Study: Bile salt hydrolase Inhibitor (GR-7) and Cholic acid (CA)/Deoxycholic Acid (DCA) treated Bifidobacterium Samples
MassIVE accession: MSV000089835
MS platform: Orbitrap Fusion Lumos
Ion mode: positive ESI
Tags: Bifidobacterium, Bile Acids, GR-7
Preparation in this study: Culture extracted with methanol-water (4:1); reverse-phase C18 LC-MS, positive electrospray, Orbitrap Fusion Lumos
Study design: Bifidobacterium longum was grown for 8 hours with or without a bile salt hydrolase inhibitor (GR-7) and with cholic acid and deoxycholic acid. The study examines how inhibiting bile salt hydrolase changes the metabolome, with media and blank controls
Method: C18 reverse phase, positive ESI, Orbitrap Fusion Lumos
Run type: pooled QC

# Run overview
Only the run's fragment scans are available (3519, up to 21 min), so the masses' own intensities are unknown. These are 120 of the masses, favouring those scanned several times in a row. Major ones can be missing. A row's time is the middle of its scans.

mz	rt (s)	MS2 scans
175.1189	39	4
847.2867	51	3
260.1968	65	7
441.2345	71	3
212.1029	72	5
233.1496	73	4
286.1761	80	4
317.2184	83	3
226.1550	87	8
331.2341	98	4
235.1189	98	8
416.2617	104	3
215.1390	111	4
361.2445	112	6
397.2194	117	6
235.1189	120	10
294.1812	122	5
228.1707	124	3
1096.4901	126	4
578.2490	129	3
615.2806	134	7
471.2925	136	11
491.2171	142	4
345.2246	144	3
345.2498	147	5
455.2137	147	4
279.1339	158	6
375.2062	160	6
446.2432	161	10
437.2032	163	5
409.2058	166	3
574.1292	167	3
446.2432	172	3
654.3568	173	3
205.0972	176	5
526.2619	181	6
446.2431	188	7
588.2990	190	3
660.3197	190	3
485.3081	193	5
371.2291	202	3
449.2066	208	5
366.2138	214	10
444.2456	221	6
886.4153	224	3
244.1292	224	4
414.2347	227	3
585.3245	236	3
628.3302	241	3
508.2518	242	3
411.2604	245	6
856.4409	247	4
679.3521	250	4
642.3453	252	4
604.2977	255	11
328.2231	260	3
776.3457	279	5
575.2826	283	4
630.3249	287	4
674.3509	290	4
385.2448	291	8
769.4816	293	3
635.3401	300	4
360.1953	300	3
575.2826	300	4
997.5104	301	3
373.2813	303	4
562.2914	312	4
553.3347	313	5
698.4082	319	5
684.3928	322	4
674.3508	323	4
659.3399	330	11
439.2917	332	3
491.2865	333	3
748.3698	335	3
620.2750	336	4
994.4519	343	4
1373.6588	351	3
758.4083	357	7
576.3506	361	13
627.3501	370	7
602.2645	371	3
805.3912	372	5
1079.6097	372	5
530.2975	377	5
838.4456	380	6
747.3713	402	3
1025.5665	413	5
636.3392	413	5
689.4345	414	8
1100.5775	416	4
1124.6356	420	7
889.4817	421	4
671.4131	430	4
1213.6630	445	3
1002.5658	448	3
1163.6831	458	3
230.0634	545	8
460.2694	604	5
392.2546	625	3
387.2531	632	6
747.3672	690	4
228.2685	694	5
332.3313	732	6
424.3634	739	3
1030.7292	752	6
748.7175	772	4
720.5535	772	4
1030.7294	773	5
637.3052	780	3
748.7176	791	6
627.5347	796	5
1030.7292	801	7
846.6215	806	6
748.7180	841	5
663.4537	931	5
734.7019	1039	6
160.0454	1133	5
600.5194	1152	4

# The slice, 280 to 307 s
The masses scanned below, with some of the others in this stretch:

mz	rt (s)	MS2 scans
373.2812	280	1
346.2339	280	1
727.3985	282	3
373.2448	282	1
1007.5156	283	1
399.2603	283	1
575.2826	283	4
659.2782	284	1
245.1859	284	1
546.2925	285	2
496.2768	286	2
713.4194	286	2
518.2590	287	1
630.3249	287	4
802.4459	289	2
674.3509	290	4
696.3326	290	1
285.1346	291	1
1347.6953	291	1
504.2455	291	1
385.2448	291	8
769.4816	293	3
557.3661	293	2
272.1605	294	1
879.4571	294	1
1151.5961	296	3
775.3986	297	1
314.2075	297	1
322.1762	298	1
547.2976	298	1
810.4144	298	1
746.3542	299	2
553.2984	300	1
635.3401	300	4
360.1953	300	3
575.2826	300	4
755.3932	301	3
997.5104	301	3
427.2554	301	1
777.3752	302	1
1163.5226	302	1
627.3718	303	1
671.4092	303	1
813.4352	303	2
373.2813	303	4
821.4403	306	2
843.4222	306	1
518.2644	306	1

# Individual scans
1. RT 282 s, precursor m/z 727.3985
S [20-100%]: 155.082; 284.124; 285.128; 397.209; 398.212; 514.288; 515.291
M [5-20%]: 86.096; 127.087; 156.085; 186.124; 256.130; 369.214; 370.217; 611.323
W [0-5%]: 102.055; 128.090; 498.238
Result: Likely formula C32H54N8O11 ([M+H]+, ion C32H55N8O11+). This scan alone may not settle the call.
Peak formulas, by exact mass:
  514.288 C23H40N5O8+
  398.212 C27H28NO2+
  370.217 C26H28NO+
  186.124 C8H16N3O2+
  155.082 C7H11N2O2+
  127.087 C6H11N2O+
  86.096 C5H12N+

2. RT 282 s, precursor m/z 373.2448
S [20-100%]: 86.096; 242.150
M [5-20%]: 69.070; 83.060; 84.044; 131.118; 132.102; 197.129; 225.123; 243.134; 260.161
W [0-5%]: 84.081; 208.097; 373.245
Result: Tentatively Gln-Leu-Ile, CCC(C)C(NC(=O)C(CC(C)C)NC(=O)C(N)CCC(N)=O)C(=O)O or a related isomer (C17H32N4O5, [M+H]+).
Peak formulas, by exact mass:
  373.245 precursor
  260.161 C11H22N3O4+ (C6H11NO lost)
  243.134 C11H19N2O4+ (C6H14N2O lost)
  242.150 C11H20N3O3+ (C6H13NO2 lost)
  225.123 C11H17N2O3+ (C6H16N2O2 lost)
  197.129 C10H17N2O2+ (C7H16N2O3 lost)
  132.102 C6H14NO2+
  131.118 C6H15N2O+
  86.096 C5H12N+
  84.044 C4H6NO+
  83.060 C4H7N2+
  69.070 C5H9+

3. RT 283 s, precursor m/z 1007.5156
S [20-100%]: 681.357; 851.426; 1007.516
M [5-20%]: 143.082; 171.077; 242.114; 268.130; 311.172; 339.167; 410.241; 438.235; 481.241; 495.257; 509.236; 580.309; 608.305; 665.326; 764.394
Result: Small ions: 171.077 C7H11N2O3+, 143.082 C6H11N2O2+.

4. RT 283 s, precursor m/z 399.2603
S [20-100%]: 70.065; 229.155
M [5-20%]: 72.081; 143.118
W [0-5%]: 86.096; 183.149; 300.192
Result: Tentatively CCC(C)C(NC(=O)C1CCCN1C(=O)C(NC(=O)C(C)N)C(C)C)C(=O)O or a related isomer (C19H34N4O5, [M+H]+).
Ranked candidates for C19H34N4O5 [M+H]+:
  CCC(C)C(NC(=O)C1CCCN1C(=O)C(NC(=O)C(C)N)C(C)C)C(=O)O (0.36)
  CC(C)CC(NC(=O)C1CCCN1C(=O)C(NC(=O)C(C)N)C(C)C)C(=O)O (in silico) (0.03)
  other (0.61)
Peak formulas, by exact mass:
  229.155 C11H21N2O3+ (C8H14N2O2 lost)
  183.149 C10H19N2O+
  143.118 C7H15N2O+
  72.081 C4H10N+
  70.065 C4H8N+

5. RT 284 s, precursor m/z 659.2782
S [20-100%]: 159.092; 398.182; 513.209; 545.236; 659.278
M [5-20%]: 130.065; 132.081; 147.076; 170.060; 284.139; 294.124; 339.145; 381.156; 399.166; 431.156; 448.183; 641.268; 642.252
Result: [M+H]+ of C29H38N8O10; probably NC(=O)CCC(NC(=O)C(CC(=O)O)NC(=O)C(Cc1c[nH]c2ccccc12)NC(=O)C1CCCN1C(=O)C(N)CC(N)=O)C(=O)O or a near isomer.
Peak formulas, by exact mass:
  659.278 precursor
  642.252 C29H36N7O10+ (NH3 lost)
  641.268 C29H37N8O9+ (H2O lost)
  545.236 C25H33N6O8+ (C4H6N2O2 lost)
  513.209 C24H29N6O7+ (C5H10N2O3 lost)
  448.183 C20H26N5O7+
  431.156 C20H23N4O7+
  399.166 C20H23N4O5+
  398.182 C20H24N5O4+
  381.156 C20H21N4O4+
  339.145 C18H19N4O3+
  294.124 C17H16N3O2+
  284.139 C16H18N3O2+
  170.060 C11H8NO+
  159.092 C10H11N2+
  147.076 C5H11N2O3+
  132.081 C9H10N+
  130.065 C9H8N+

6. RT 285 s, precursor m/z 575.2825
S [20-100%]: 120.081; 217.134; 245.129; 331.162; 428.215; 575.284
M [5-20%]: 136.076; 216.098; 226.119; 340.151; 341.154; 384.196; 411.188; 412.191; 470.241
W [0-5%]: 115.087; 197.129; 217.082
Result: [M+H]+ of C27H38N6O8; probably NC(=O)CCC(NC(=O)C1CCCN1C(=O)C1CCCN1C(=O)C(N)Cc1ccccc1)C(=O)NC(CO)C(=O)O or a near isomer.
Peak formulas, by exact mass:
  575.284 precursor
  331.162 C13H23N4O6+
  245.129 C14H17N2O2+
  226.119 C10H16N3O3+
  217.134 C13H17N2O+
  216.098 C8H14N3O4+
  197.129 C10H17N2O2+
  136.076 C8H10NO+
  120.081 C8H10N+
  115.087 C5H11N2O+

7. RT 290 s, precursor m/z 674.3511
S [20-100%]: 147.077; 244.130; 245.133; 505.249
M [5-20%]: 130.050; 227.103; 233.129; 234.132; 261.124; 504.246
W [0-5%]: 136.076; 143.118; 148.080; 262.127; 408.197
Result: Tentatively CC(N)C(=O)NC(C(=O)N1CCCC1C(=O)NC(Cc1ccc(O)cc1)C(=O)N1CCCC1C(=O)NC(CCC(N)=O)C(=O)O)C(C)C or a related isomer (C32H47N7O9, [M+H]+).
Ranked candidates for C32H47N7O9 [M+H]+:
  CC(N)C(=O)NC(C(=O)N1CCCC1C(=O)NC(Cc1ccc(O)cc1)C(=O)N1CCCC1C(=O)NC(CCC(N)=O)C(=O)O)C(C)C (0.35)
  other (0.65)
Peak formulas, by exact mass:
  505.249 C19H35N7O9+•
  261.124 C14H17N2O3+
  233.129 C13H17N2O2+
  147.077 C5H11N2O3+
  143.118 C7H15N2O+
  136.076 C8H10NO+
  130.050 C5H8NO3+

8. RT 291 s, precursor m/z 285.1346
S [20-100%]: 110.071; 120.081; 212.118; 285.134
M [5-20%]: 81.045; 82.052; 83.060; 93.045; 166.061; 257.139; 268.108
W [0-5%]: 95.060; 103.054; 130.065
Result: [M+H]+ of C15H16N4O2; probably CYCLO(-HIS-PHE), O=C1NC(Cc2cnc[nH]2)C(=O)NC1Cc1ccccc1 or a near isomer. Class: Carboxylic acids and derivatives.
Peak formulas, by exact mass:
  285.134 precursor
  268.108 C15H14N3O2+ (NH3 lost)
  257.139 C14H17N4O+ (CO lost)
  212.118 C13H14N3+ (C2H3NO2 lost)
  166.061 C7H8N3O2+ (C8H9N lost)
  120.081 C8H10N+ (C7H7N3O2 lost)
  110.071 C5H8N3+ (C10H9NO2 lost)
  103.054 C8H7+ (C7H10N4O2 lost)
  93.045 C5H5N2+ (C10H12N2O2 lost)
  83.060 C4H7N2+
  81.045 C4H5N2+

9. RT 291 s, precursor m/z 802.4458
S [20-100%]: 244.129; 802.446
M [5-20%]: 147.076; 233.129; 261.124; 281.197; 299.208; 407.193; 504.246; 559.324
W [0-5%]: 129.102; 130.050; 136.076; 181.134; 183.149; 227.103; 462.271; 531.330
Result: Tentatively CC(NC(=O)C(N)CCCCN)C(=O)NC(C(=O)N1CCCC1C(=O)NC(Cc1ccc(O)cc1)C(=O)N1CCCC1C(=O)NC(CCC(N)=O)C(=O)O)C(C)C or a related isomer (C38H59N9O10, [M+H]+).
Peak formulas, by exact mass:
  802.446 precursor
  559.324 C28H43N6O6+
  531.330 C27H43N6O5+
  504.246 C24H34N5O7+
  299.208 C14H27N4O3+
  281.197 C14H25N4O2+
  261.124 C14H17N2O3+
  244.129 C10H18N3O4+
  233.129 C13H17N2O2+
  227.103 C10H15N2O4+
  181.134 C10H17N2O+
  147.076 C5H11N2O3+
  130.050 C5H8NO3+
  129.102 C6H13N2O+

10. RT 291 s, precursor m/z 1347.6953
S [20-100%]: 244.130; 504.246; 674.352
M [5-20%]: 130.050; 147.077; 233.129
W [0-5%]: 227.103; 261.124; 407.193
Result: Comes out with scan 7, and together they fit one molecule, C32H47N7O9, as [M+H]+ there and [2M+H]+ here. The ion is then C64H95N14O18+.
Peak formulas, by exact mass:
  261.124 C14H17N2O3+
  233.129 C13H17N2O2+
  147.077 C5H11N2O3+
  130.050 C5H8NO3+

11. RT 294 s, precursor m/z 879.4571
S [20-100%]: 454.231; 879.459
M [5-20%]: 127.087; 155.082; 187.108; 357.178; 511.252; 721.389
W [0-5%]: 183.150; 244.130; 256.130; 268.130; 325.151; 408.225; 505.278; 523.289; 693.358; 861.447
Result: Small ions: 155.082 C7H11N2O2+, 127.087 C6H11N2O+.

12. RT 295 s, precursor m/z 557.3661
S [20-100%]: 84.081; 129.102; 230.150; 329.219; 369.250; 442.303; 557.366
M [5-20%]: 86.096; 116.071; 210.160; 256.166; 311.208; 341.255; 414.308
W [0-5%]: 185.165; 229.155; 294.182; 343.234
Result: Tentatively CCC(C)C(NC(=O)C(NC(=O)C(CCCCN)NC(=O)C(N)C(C)O)C(C)C)C(=O)N1CCCC1C(=O)O or a related isomer (C26H48N6O7, [M+H]+).
Ranked candidates for C26H48N6O7 [M+H]+:
  CCC(C)C(NC(=O)C(NC(=O)C(CCCCN)NC(=O)C(N)C(C)O)C(C)C)C(=O)N1CCCC1C(=O)O (0.14)
  other (0.86)
Peak formulas, by exact mass:
  557.366 precursor
  442.303 C21H40N5O5+ (C5H9NO2 lost)
  414.308 C20H40N5O4+ (C6H9NO3 lost)
  369.250 C18H33N4O4+ (C8H16N2O3 lost)
  343.234 C16H31N4O4+
  341.255 C17H33N4O3+
  329.219 C15H29N4O4+
  311.208 C15H27N4O3+
  294.182 C15H24N3O3+
  256.166 C12H22N3O3+
  230.150 C10H20N3O3+
  229.155 C11H21N2O3+
  210.160 C11H20N3O+
  185.165 C10H21N2O+
  129.102 C6H13N2O+
  116.071 C5H10NO2+
  86.096 C5H12N+
  84.081 C5H10N+

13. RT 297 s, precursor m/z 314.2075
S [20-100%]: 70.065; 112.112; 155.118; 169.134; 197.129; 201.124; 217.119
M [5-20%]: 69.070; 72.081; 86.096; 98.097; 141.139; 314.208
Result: Likely formula C15H27N3O4 ([M+H]+, ion C15H28N3O4+).
Peak formulas, by exact mass:
  314.208 precursor
  217.119 C9H17N2O4+ (C6H11N lost)
  201.124 C9H17N2O3+ (C6H11NO lost)
  197.129 C10H17N2O2+ (C5H11NO2 lost)
  169.134 C9H17N2O+ (C6H11NO3 lost)
  155.118 C8H15N2O+ (C7H13NO3 lost)
  141.139 C8H17N2+ (C7H11NO4 lost)
  112.112 C7H14N+
  98.097 C6H12N+
  86.096 C5H12N+
  72.081 C4H10N+
  70.065 C4H8N+
  69.070 C5H9+

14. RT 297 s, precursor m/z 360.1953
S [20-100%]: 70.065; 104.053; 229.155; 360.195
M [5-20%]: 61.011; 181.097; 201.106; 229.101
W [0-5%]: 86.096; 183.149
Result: Likely formula C16H29N3O4S ([M+H]+, ion C16H30N3O4S+).
Ranked candidates for C16H29N3O4S [M+H]+:
  Met-Pro-Leu, CSCCC(N)C(=O)N1CCCC1C(=O)NC(CC(C)C)C(=O)O (0.20)
  Met-Pro-Ile, CCC(C)C(NC(=O)C1CCCN1C(=O)C(N)CCSC)C(=O)O (0.17)
  other (0.63)
Peak formulas, by exact mass:
  360.195 precursor
  229.155 C11H21N2O3+ (C5H9NOS lost)
  229.101 C10H17N2O2S+ (C6H13NO2 lost)
  201.106 C9H17N2OS+ (C7H13NO3 lost)
  181.097 C9H13N2O2+ (C7H17NO2S lost)
  104.053 C4H10NS+
  70.065 C4H8N+
  61.011 C2H5S+

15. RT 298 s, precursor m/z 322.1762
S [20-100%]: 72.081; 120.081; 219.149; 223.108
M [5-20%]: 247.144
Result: [M+H]+ of C16H23N3O4; probably Val-Phe-Gly, CC(C)C(N)C(=O)NC(Cc1ccccc1)C(=O)NCC(=O)O or a near isomer. Class: Polypeptides.
Peak formulas, by exact mass:
  247.144 C14H19N2O2+ (C2H5NO2 lost)
  223.108 C11H15N2O3+ (C5H9NO lost)
  219.149 C13H19N2O+ (C3H5NO3 lost)
  120.081 C8H10N+
  72.081 C4H10N+

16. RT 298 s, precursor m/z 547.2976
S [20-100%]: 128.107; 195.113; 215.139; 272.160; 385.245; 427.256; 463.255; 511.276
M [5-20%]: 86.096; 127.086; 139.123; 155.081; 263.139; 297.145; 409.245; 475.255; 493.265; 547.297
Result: Likely formula C24H42N4O10 ([M+H]+, ion C24H43N4O10+).
Peak formulas, by exact mass:
  547.297 precursor
  511.276 C24H39N4O8+ (2 H2O lost)
  493.265 C24H37N4O7+ (3 H2O lost)
  475.255 C24H35N4O6+
  463.255 C23H35N4O6+
  409.245 C20H33N4O5+ (C4H10O5 lost)
  385.245 C18H33N4O5+ (C6H10O5 lost)
  297.145 C14H21N2O5+
  272.160 C12H22N3O4+
  263.139 C14H19N2O3+
  215.139 C10H19N2O3+
  195.113 C10H15N2O2+
  155.081 C7H11N2O2+
  139.123 C8H15N2+
  128.107 C7H14NO+
  127.086 C6H11N2O+
  86.096 C5H12N+

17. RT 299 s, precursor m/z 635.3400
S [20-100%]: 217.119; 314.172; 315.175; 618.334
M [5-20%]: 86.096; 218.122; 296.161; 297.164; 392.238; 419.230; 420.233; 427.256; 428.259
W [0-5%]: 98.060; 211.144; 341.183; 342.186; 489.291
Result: Likely formula C30H46N6O9 ([M+H]+, ion C30H47N6O9+). This scan alone may not settle the call.
Ranked candidates for C30H46N6O9 [M+H]+:
  CC(C)CC(NC(=O)C1CCCN1C(=O)C1CCC(=O)N1)C(=O)N1CCCC1C(=O)N1CCCC1C(=O)NC(C(=O)O)C(C)O (in silico) (0.11)
  other (0.89)
Peak formulas, by exact mass:
  489.291 C22H41N4O8+ (C8H6N2O lost)
  342.186 C24H24NO+
  314.172 C14H24N3O5+
  296.161 C14H22N3O4+
  211.144 C11H19N2O2+
  98.060 C5H8NO+
  86.096 C5H12N+

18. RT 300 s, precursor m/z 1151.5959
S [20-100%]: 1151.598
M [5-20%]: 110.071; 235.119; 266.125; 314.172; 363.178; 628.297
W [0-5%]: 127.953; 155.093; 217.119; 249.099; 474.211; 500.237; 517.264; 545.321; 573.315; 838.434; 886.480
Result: Small ions: 155.093 C6H11N4O+, 110.071 C5H8N3+.

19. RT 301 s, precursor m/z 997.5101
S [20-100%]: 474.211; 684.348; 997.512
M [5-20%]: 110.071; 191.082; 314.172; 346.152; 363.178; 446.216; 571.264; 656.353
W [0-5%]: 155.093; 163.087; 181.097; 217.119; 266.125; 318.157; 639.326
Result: Likely formula C46H68N12O13 ([M+H]+, ion C46H69N12O13+).
Ranked candidates for C46H68N12O13 [M+H]+:
  CC(C)CC(NC(=O)C1CCCN1C(=O)C(CCC(N)=O)NC(=O)C(Cc1cnc[nH]1)NC(=O)C1CCCN1C(=O)C1CCC(=O)N1)C(=O)N1CCCC1C(=O)N1CCCC1C(=O)NC(C(=O)O)C(C)O (in silico) (0.08)
  CCC(C)C(NC(=O)C1CCCN1C(=O)C(CCC(N)=O)NC(=O)C(Cc1cnc[nH]1)NC(=O)C1CCCN1C(=O)C1CCC(=O)N1)C(=O)N1CCCC1C(=O)N1CCCC1C(=O)NC(C(=O)O)C(C)O (in silico) (0.03)
  other (0.89)
Peak formulas, by exact mass:
  997.512 precursor
  346.152 C17H16N9+
  266.125 C11H16N5O3+
  191.082 C10H11N2O2+
  181.097 C9H13N2O2+
  163.087 C9H11N2O+
  155.093 C6H11N4O+
  110.071 C5H8N3+

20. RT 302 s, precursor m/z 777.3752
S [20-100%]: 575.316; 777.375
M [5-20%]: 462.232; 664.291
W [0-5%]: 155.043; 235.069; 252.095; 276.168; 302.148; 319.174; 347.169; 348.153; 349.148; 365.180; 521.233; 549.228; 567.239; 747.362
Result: Likely formula C33H54N8O12 ([M+Na]+, ion C33H54N8NaO12+).
Peak formulas, by exact mass:
  777.375 precursor
  664.291 C27H43N7NaO11+ (C6H11NO lost)
  567.239 C22H36N6NaO10+
  549.228 C22H34N6NaO9+
  319.174 C14H24N4NaO3+
  302.148 C14H21N3NaO3+
  276.168 C13H23N3NaO2+
  252.095 C9H15N3NaO4+

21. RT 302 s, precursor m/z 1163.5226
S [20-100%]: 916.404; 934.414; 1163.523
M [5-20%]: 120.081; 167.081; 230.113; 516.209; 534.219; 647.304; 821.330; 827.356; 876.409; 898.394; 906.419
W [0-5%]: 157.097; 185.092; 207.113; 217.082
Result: Small ions: 167.081 C8H11N2O2+, 120.081 C8H10N+.

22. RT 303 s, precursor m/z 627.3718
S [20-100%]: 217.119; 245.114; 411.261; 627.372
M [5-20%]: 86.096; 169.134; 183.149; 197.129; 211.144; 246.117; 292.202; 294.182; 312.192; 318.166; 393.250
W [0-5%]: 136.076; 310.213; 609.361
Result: Tentatively CCC(C)C(NC(=O)C1CCCN1C(=O)C(N)C(C)C)C(=O)NC(C(=O)N1CCCC1C(=O)NC(C(=O)O)C(C)O)C(C)O or a related isomer (C29H50N6O9, [M+H]+). Class: Polypeptides.
Ranked candidates for C29H50N6O9 [M+H]+:
  CCC(C)C(NC(=O)C1CCCN1C(=O)C(N)C(C)C)C(=O)NC(C(=O)N1CCCC1C(=O)NC(C(=O)O)C(C)O)C(C)O (0.26)
  CC(C)CC(NC(=O)C1CCCN1C(=O)C(N)C(C)C)C(=O)NC(C(=O)N1CCCC1C(=O)NC(C(=O)O)C(C)O)C(C)O (in silico) (0.06)
  other (0.68)
Peak formulas, by exact mass:
  627.372 precursor
  609.361 C29H49N6O8+ (H2O lost)
  318.166 C13H24N3O6+
  312.192 C15H26N3O4+
  310.213 C16H28N3O3+
  294.182 C15H24N3O3+
  292.202 C16H26N3O2+
  211.144 C11H19N2O2+
  197.129 C10H17N2O2+
  183.149 C10H19N2O+
  169.134 C9H17N2O+
  136.076 C8H10NO+
  86.096 C5H12N+

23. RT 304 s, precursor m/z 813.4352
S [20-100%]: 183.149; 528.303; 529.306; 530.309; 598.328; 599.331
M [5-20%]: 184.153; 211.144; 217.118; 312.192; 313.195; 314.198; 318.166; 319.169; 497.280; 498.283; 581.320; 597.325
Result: Likely formula C36H60N8O13 ([M+H]+, ion C36H61N8O13+). This scan alone may not settle the call.
Peak formulas, by exact mass:
  598.328 C24H48N5O12+
  530.309 C26H40N7O5+
  528.303 C24H42N5O8+
  498.283 C25H36N7O4+
  319.169 C22H23O2+
  313.195 C24H25+
  312.192 C15H26N3O4+
  217.118 C9H17N2O4+
  211.144 C11H19N2O2+
  183.149 C10H19N2O+

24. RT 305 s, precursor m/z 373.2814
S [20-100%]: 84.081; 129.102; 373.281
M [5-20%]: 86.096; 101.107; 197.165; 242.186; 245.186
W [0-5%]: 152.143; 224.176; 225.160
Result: Tentatively Leu-Lys-Leu, CC(C)CC(N)C(=O)NC(CCCCN)C(=O)NC(CC(C)C)C(=O)O or a related isomer (C18H36N4O4, [M+H]+).
Peak formulas, by exact mass:
  373.281 precursor
  245.186 C12H25N2O3+ (C6H12N2O lost)
  242.186 C12H24N3O2+ (C6H13NO2 lost)
  224.176 C12H22N3O+ (C6H15NO3 lost)
  197.165 C11H21N2O+ (C7H16N2O3 lost)
  129.102 C6H13N2O+
  101.107 C5H13N2+
  86.096 C5H12N+
  84.081 C5H10N+

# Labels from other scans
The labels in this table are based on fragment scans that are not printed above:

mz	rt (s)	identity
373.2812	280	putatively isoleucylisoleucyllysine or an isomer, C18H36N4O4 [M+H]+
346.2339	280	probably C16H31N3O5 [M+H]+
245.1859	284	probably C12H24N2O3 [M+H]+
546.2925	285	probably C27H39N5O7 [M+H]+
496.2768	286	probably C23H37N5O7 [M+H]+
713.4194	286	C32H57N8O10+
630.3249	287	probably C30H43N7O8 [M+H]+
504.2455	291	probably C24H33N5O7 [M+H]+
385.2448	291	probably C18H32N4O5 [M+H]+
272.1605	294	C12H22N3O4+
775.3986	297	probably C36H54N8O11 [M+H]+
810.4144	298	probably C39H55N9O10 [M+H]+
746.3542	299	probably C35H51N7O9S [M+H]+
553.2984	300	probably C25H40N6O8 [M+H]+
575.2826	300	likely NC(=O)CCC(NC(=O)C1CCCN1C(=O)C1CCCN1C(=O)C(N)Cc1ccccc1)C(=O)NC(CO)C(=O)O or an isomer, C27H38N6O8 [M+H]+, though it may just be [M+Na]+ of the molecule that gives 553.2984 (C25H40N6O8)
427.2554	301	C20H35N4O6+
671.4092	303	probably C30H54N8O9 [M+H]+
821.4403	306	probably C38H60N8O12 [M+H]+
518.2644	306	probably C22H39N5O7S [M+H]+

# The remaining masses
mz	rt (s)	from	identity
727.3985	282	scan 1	probably C32H54N8O11 [M+H]+
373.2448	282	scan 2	tentatively Gln-Leu-Ile or an isomer, C17H32N4O5 [M+H]+
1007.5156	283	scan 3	no label
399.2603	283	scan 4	tentatively CCC(C)C(NC(=O)C1CCCN1C(=O)C(NC(=O)C(C)N)C(C)C)C(=O)O or an isomer, C19H34N4O5 [M+H]+
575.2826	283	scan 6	likely NC(=O)CCC(NC(=O)C1CCCN1C(=O)C1CCCN1C(=O)C(N)Cc1ccccc1)C(=O)NC(CO)C(=O)O or an isomer, C27H38N6O8 [M+H]+
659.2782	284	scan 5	likely NC(=O)CCC(NC(=O)C(CC(=O)O)NC(=O)C(Cc1c[nH]c2ccccc12)NC(=O)C1CCCN1C(=O)C(N)CC(N)=O)C(=O)O or an isomer, C29H38N8O10 [M+H]+
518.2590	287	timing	probably [M+Na]+ of the molecule that gives 496.2768 (C23H37N5O7)
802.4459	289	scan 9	tentatively CC(NC(=O)C(N)CCCCN)C(=O)NC(C(=O)N1CCCC1C(=O)NC(Cc1ccc(O)cc1)C(=O)N1CCCC1C(=O)NC(CCC(N)=O)C(=O)O)C(C)C or an isomer, C38H59N9O10 [M+H]+
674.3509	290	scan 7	tentatively CC(N)C(=O)NC(C(=O)N1CCCC1C(=O)NC(Cc1ccc(O)cc1)C(=O)N1CCCC1C(=O)NC(CCC(N)=O)C(=O)O)C(C)C or an isomer, C32H47N7O9 [M+H]+
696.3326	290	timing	probably [M+Na]+ of the molecule that gives 674.3509 (C32H47N7O9)
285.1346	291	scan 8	likely CYCLO(-HIS-PHE) or an isomer, C15H16N4O2 [M+H]+
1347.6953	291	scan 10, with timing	probably [2M+H]+ of the molecule that gives 674.3509 (C32H47N7O9)
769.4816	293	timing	probably [2M+H]+ of the molecule that gives 385.2448 (C18H32N4O5)
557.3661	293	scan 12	tentatively CCC(C)C(NC(=O)C(NC(=O)C(CCCCN)NC(=O)C(N)C(C)O)C(C)C)C(=O)N1CCCC1C(=O)O or an isomer, C26H48N6O7 [M+H]+
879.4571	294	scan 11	no label
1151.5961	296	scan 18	no label
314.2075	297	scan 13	probably C15H27N3O4 [M+H]+
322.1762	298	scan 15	likely Val-Phe-Gly or an isomer, C16H23N3O4 [M+H]+
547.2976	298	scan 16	probably C24H42N4O10 [M+H]+
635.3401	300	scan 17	probably C30H46N6O9 [M+H]+
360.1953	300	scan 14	probably C16H29N3O4S [M+H]+
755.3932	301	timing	probably [M+H]+ of the molecule that gives 777.3752 (C33H54N8O12)
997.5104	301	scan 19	probably C46H68N12O13 [M+H]+
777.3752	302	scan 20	probably C33H54N8O12 [M+Na]+
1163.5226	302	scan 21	no label
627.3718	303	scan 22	tentatively CCC(C)C(NC(=O)C1CCCN1C(=O)C(N)C(C)C)C(=O)NC(C(=O)N1CCCC1C(=O)NC(C(=O)O)C(C)O)C(C)O or an isomer, C29H50N6O9 [M+H]+
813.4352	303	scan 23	probably C36H60N8O13 [M+H]+
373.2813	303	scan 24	tentatively Leu-Lys-Leu or an isomer, C18H36N4O4 [M+H]+
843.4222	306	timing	probably [M+Na]+ of the molecule that gives 821.4403 (C38H60N8O12)

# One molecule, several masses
- At 286 s, 2 masses probably come from one molecule, C23H37N5O7: 496.2768 [M+H]+ and 518.2590 [M+Na]+.
- At 290 s, 3 masses probably come from one molecule, tentatively CC(N)C(=O)NC(C(=O)N1CCCC1C(=O)NC(Cc1ccc(O)cc1)C(=O)N1CCCC1C(=O)NC(CCC(N)=O)C(=O)O)C(C)C or an isomer (C32H47N7O9): 674.3509 [M+H]+, 696.3326 [M+Na]+ and 1347.6953 [2M+H]+.
- At 291 s, 2 masses probably come from one molecule, C18H32N4O5: 385.2448 [M+H]+ and 769.4816 [2M+H]+.
- At 302 s, 2 masses probably come from one molecule, C33H54N8O12: 777.3752 [M+Na]+ and 755.3932 [M+H]+.
- At 306 s, 2 masses probably come from one molecule, C38H60N8O12: 821.4403 [M+H]+ and 843.4222 [M+Na]+.